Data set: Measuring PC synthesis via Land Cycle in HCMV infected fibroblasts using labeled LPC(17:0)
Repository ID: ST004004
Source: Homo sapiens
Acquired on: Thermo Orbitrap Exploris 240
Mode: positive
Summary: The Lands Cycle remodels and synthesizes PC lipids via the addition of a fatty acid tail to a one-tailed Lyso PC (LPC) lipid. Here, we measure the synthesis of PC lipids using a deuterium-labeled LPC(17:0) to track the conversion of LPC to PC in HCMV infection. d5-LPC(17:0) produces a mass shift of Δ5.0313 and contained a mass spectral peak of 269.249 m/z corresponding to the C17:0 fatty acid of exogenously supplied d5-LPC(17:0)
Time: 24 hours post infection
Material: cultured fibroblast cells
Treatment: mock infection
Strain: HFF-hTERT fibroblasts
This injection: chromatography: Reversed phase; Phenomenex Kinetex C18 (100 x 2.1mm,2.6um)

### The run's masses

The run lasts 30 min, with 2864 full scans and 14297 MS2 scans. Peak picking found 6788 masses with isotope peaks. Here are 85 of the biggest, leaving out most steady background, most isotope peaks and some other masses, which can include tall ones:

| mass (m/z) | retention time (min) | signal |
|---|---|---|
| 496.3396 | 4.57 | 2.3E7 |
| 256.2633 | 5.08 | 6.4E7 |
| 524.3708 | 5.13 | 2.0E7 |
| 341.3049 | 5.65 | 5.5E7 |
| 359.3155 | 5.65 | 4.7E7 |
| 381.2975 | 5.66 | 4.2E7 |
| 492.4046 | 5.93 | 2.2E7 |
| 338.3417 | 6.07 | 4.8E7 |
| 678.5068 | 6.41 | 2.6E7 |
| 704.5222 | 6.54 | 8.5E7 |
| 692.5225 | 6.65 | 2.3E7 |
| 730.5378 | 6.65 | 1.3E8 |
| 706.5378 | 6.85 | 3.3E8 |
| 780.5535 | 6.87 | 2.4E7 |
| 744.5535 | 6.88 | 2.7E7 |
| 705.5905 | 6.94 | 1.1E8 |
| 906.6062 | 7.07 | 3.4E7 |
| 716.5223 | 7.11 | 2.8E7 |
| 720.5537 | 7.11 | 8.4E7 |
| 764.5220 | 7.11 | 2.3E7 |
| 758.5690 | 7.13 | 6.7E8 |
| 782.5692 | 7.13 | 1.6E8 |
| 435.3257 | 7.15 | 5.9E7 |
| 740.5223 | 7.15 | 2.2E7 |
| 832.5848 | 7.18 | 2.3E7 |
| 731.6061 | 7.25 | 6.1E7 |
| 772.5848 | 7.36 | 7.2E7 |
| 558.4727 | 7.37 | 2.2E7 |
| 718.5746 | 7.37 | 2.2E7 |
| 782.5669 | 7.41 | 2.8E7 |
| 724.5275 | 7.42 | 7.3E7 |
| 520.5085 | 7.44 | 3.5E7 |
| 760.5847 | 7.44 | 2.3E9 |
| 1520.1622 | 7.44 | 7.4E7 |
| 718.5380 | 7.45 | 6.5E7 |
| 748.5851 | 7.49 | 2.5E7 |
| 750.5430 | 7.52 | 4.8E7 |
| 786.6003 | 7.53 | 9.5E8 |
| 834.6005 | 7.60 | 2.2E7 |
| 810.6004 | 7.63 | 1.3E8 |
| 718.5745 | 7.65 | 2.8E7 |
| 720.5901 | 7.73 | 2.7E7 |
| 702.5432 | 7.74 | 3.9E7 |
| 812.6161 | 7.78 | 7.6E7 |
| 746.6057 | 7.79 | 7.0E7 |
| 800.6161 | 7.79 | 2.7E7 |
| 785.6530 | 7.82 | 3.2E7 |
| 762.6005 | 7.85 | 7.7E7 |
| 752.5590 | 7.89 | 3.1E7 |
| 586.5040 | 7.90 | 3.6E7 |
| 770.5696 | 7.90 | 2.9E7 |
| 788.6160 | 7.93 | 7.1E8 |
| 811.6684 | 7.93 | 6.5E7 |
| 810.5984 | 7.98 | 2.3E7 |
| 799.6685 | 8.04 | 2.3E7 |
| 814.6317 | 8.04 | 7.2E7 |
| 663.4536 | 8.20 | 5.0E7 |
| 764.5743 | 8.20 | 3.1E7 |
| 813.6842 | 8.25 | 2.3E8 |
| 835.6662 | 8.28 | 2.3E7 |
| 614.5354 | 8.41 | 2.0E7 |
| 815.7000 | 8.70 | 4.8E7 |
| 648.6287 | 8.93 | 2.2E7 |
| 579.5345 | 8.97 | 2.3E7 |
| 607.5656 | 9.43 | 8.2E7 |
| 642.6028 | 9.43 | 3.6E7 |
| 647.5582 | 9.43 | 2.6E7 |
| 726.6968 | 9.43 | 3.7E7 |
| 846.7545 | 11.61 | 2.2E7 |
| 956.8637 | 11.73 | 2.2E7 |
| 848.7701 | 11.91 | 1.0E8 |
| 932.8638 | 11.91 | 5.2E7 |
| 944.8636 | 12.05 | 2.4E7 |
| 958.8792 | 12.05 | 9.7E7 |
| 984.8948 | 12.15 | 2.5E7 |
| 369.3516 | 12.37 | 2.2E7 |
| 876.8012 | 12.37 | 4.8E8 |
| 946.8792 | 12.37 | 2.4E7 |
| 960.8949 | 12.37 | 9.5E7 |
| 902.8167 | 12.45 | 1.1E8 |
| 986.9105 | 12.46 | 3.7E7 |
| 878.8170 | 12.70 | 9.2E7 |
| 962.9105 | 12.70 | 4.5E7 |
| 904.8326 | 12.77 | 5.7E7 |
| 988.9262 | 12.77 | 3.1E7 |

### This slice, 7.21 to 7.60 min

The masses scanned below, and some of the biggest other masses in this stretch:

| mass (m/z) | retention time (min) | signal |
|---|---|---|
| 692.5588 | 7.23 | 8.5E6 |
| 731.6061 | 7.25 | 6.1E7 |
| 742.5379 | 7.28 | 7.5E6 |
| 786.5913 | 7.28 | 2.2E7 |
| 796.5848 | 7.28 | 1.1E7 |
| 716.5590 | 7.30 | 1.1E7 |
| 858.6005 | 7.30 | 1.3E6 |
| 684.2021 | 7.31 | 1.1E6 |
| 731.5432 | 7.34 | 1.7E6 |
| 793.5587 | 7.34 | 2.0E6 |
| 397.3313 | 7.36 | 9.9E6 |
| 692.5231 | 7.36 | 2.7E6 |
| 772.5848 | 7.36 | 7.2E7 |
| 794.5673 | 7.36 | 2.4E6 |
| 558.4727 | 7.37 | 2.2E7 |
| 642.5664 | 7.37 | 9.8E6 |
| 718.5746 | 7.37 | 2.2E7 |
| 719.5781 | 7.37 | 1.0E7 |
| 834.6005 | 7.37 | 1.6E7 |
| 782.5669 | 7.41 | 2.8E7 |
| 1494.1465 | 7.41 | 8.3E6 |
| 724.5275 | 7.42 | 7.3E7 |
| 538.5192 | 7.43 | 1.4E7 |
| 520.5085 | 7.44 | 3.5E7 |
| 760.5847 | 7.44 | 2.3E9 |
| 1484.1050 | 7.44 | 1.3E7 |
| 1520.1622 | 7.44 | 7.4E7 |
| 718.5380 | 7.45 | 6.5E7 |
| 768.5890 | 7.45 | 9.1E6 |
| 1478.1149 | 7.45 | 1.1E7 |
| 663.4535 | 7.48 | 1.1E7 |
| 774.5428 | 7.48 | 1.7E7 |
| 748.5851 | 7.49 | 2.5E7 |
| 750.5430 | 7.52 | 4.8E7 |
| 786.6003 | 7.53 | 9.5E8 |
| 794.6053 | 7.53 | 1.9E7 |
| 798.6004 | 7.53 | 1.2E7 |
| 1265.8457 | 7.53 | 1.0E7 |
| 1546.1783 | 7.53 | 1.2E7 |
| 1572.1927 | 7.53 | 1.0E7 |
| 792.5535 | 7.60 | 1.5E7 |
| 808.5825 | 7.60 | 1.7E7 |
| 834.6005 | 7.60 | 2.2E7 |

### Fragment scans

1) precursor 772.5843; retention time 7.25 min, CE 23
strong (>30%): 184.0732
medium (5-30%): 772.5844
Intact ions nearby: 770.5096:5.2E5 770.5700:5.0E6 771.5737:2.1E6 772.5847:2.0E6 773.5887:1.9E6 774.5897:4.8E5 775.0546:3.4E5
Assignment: Likely formula C43H82NO8P ([M+H]+, ion C43H83NO8P+). Estimated probability 0.96. Likely class: Glycerophospholipids.
Assigned peaks:
- m/z 772.5844 C43H83NO8P+ (precursor)
- m/z 184.0732 C5H15NO4P+

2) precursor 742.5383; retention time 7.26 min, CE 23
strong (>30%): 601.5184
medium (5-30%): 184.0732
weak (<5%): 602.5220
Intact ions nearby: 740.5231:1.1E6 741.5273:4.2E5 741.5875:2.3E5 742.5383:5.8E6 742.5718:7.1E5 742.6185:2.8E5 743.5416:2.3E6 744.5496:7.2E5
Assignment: Ion formula C41H77NO8P+; adduct and structure open. Estimated probability 0.99. Likely class: Glycerophospholipids.
Assigned peaks:
- m/z 601.5184 C39H69O4+
- m/z 184.0732 C5H15NO4P+

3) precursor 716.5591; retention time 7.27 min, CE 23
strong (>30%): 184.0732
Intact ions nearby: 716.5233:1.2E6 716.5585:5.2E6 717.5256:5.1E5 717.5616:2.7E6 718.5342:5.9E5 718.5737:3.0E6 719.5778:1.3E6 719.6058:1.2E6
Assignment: Likely formula C40H78NO7P ([M+H]+, ion C40H79NO7P+). Estimated probability 0.88. Likely class: Glycerophospholipids.
Assigned peaks:
- m/z 184.0732 C5H15NO4P+

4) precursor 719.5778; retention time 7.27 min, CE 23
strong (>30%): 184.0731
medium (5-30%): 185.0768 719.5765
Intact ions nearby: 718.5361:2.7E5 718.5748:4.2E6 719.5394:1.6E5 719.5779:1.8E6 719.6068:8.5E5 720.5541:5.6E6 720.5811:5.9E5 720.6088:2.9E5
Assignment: Likely the lipid PC O-32:1 (C40H80NO7P, [M+H]+). The selected precursor is its M+1 isotope peak. Estimated probability 0.81.

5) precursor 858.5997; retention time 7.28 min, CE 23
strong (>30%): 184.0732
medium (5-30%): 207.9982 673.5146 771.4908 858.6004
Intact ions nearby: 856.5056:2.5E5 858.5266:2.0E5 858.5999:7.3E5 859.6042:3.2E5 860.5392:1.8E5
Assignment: Level 3: PC 42:8 | C50H84NO8P | [M+H]+.
Assigned peaks:
- m/z 858.6004 C50H85NO8P+ (precursor)
- m/z 673.5146 C38H74O7P+
- m/z 184.0732 C5H15NO4P+

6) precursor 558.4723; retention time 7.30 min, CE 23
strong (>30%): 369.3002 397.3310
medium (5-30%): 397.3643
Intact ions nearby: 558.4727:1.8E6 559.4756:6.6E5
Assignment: Tentative composition C32H64NO6+.
Assigned peaks:
- m/z 397.3310 C24H45O4+
- m/z 369.3002 C22H41O4+

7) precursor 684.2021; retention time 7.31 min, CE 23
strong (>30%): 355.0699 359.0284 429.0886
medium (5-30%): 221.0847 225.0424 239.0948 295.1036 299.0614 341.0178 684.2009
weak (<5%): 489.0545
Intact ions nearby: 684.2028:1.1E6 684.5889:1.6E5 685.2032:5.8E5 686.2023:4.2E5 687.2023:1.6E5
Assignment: Likely siloxane background ion. Estimated probability 0.95.

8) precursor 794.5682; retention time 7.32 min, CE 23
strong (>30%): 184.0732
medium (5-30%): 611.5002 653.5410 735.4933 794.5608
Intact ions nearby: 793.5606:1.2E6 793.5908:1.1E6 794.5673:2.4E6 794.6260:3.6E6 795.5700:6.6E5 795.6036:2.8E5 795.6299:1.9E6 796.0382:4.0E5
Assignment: Appears at about the same time as scan 1, and together they fit one molecule, C43H82NO8P, as [M+H]+ there and [M+Na]+ here. The ion is then C43H82NNaO8P+.
Assigned peaks:
- m/z 794.5608 C43H82NNaO8P+ (precursor)
- m/z 735.4933 C40H73NaO8P+ (loss of C3H9N)

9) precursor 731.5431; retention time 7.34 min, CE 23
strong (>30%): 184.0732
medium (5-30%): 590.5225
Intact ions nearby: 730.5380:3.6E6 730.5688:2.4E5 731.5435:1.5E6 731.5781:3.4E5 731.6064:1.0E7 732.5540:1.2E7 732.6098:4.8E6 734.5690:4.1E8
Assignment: Tentative composition C40H77NO8P+. The selected precursor is its M+1 isotope peak. Estimated probability 0.85. The spectrum may be mixed.

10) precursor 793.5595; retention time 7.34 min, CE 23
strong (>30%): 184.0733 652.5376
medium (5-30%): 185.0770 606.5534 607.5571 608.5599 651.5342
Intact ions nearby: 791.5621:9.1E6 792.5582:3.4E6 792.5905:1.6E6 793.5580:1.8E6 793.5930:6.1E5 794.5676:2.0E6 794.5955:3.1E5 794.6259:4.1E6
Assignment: Tentative composition C45H79NO8P+. The selected precursor is its M+1 isotope peak.

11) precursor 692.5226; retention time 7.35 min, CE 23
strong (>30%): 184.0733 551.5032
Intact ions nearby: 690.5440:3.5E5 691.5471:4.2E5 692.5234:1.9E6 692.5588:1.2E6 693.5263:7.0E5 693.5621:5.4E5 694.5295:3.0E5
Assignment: Ion formula C37H75NO8P+; adduct and structure open. Estimated probability 1.00. Likely class: Glycerophospholipids.
Assigned peaks:
- m/z 551.5032 C35H67O4+
- m/z 184.0733 C5H15NO4P+

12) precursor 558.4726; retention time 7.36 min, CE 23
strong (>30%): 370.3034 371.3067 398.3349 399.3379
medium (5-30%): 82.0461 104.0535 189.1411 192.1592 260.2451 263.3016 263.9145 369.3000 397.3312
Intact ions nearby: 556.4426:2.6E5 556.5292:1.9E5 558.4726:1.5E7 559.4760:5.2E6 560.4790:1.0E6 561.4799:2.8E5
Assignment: Tentative composition C32H64NO6+.

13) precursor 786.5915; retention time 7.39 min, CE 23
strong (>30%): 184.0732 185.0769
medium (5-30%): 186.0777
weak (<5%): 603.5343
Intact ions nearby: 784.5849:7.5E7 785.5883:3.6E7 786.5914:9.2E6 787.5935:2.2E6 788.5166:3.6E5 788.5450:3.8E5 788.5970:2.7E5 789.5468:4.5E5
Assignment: Likely the lipid PC 36:3 (C44H82NO8P, [M+H]+). The selected precursor is its M+2 isotope peak. Estimated probability 0.81.

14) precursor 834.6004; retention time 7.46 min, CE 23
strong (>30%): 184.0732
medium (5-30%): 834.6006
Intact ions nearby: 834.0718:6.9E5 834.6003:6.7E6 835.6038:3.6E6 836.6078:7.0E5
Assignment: Likely formula C48H84NO8P ([M+H]+, ion C48H85NO8P+). Estimated probability 0.86. Likely class: Glycerophospholipids. A better scan would help confirm this.
Assigned peaks:
- m/z 834.6006 C48H85NO8P+ (precursor)
- m/z 184.0732 C5H15NO4P+

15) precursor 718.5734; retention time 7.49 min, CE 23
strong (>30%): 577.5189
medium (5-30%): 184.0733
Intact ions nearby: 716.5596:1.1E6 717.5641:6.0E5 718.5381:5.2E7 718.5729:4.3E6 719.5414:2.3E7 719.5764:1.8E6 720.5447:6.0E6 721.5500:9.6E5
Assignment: Likely formula C40H80NO7P ([M+H]+, ion C40H81NO7P+). Estimated probability 0.92. Likely class: Glycerophospholipids. A better scan would help confirm this. The spectrum may be mixed.
Assigned peaks:
- m/z 577.5189 C37H69O4+
- m/z 184.0733 C5H15NO4P+

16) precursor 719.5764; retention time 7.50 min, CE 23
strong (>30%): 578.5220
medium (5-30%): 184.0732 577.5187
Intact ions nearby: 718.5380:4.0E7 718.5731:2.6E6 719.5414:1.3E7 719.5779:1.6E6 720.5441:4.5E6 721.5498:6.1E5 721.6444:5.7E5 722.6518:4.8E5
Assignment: Tentative composition C40H81NO7P+. The selected precursor is its M+1 isotope peak. The spectrum may be mixed.

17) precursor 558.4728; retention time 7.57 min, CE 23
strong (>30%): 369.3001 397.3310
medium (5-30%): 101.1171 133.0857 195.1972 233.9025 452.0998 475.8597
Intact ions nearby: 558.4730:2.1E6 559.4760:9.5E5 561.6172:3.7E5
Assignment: Tentative composition C32H64NO6+.
Assigned peaks:
- m/z 397.3310 C24H45O4+
- m/z 369.3001 C22H41O4+

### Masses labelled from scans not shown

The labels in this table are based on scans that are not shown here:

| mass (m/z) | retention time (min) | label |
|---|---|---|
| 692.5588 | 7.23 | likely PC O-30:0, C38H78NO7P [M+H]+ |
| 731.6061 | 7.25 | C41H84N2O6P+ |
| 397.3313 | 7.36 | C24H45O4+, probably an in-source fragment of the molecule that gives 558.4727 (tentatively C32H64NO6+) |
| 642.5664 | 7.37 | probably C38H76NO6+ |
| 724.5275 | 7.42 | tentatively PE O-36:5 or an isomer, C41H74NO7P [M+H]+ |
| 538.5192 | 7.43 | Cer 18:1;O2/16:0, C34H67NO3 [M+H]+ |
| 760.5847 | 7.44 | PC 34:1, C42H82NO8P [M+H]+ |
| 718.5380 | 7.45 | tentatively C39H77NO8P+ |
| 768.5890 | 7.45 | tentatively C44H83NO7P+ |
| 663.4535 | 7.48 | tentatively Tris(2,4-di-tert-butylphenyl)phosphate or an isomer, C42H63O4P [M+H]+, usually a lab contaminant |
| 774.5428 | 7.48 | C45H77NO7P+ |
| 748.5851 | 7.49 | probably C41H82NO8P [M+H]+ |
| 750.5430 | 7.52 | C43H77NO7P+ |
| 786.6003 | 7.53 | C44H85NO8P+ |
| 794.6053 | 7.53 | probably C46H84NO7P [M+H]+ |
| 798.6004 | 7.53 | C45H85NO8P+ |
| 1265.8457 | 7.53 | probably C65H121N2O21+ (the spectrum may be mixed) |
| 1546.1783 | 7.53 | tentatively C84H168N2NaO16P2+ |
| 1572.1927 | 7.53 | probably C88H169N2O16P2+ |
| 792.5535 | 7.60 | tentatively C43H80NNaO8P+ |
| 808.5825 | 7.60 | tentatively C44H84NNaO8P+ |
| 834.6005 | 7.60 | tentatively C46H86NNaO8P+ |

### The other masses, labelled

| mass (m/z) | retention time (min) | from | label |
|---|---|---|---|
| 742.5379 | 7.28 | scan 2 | C41H77NO8P+ |
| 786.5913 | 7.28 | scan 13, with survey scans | probably an isotope peak of 784.5848 |
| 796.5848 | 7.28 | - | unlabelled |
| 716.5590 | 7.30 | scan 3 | probably C40H78NO7P [M+H]+ |
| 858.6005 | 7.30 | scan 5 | PC 42:8, C50H84NO8P [M+H]+ |
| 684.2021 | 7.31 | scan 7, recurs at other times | probably a siloxane background ion (perhaps background, or a peak's tail) |
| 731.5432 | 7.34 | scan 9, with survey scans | probably an isotope peak of 730.5381 |
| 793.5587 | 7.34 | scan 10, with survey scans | probably an isotope peak of 790.5592 |
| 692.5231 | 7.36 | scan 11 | C37H75NO8P+ |
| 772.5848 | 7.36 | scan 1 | probably C43H82NO8P [M+H]+ |
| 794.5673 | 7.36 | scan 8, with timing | probably [M+Na]+ of the molecule that gives 772.5848 (C43H82NO8P) |
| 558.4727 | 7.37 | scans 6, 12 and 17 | tentatively C32H64NO6+ |
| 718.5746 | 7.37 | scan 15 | probably C40H80NO7P [M+H]+ (the spectrum may be mixed) |
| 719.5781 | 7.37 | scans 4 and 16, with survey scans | probably an isotope peak of 718.5746 |
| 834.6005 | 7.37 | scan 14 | probably C48H84NO8P [M+H]+ |
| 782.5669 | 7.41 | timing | probably [M+Na]+ of the molecule that gives 760.5847 (PC 34:1) |
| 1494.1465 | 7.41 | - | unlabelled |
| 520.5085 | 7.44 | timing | probably [M+H-H2O]+ of the molecule that gives 538.5192 (Cer 18:1;O2/16:0) |
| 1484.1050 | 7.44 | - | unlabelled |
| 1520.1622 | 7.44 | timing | probably [2M+H]+ of the molecule that gives 760.5847 (PC 34:1) |
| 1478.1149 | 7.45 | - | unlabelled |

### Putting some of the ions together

- At 7.36 min, 2 masses probably come from one molecule, C43H82NO8P: 772.5848 [M+H]+ and 794.5673 [M+Na]+.
- At 7.43 min, 2 masses probably come from one molecule, Cer 18:1;O2/16:0 (C34H67NO3): 538.5192 [M+H]+ and 520.5085 [M+H-H2O]+.
- At 7.44 min, 3 masses probably come from one molecule, PC 34:1 (C42H82NO8P): 760.5847 [M+H]+, 782.5669 [M+Na]+ and 1520.1622 [2M+H]+.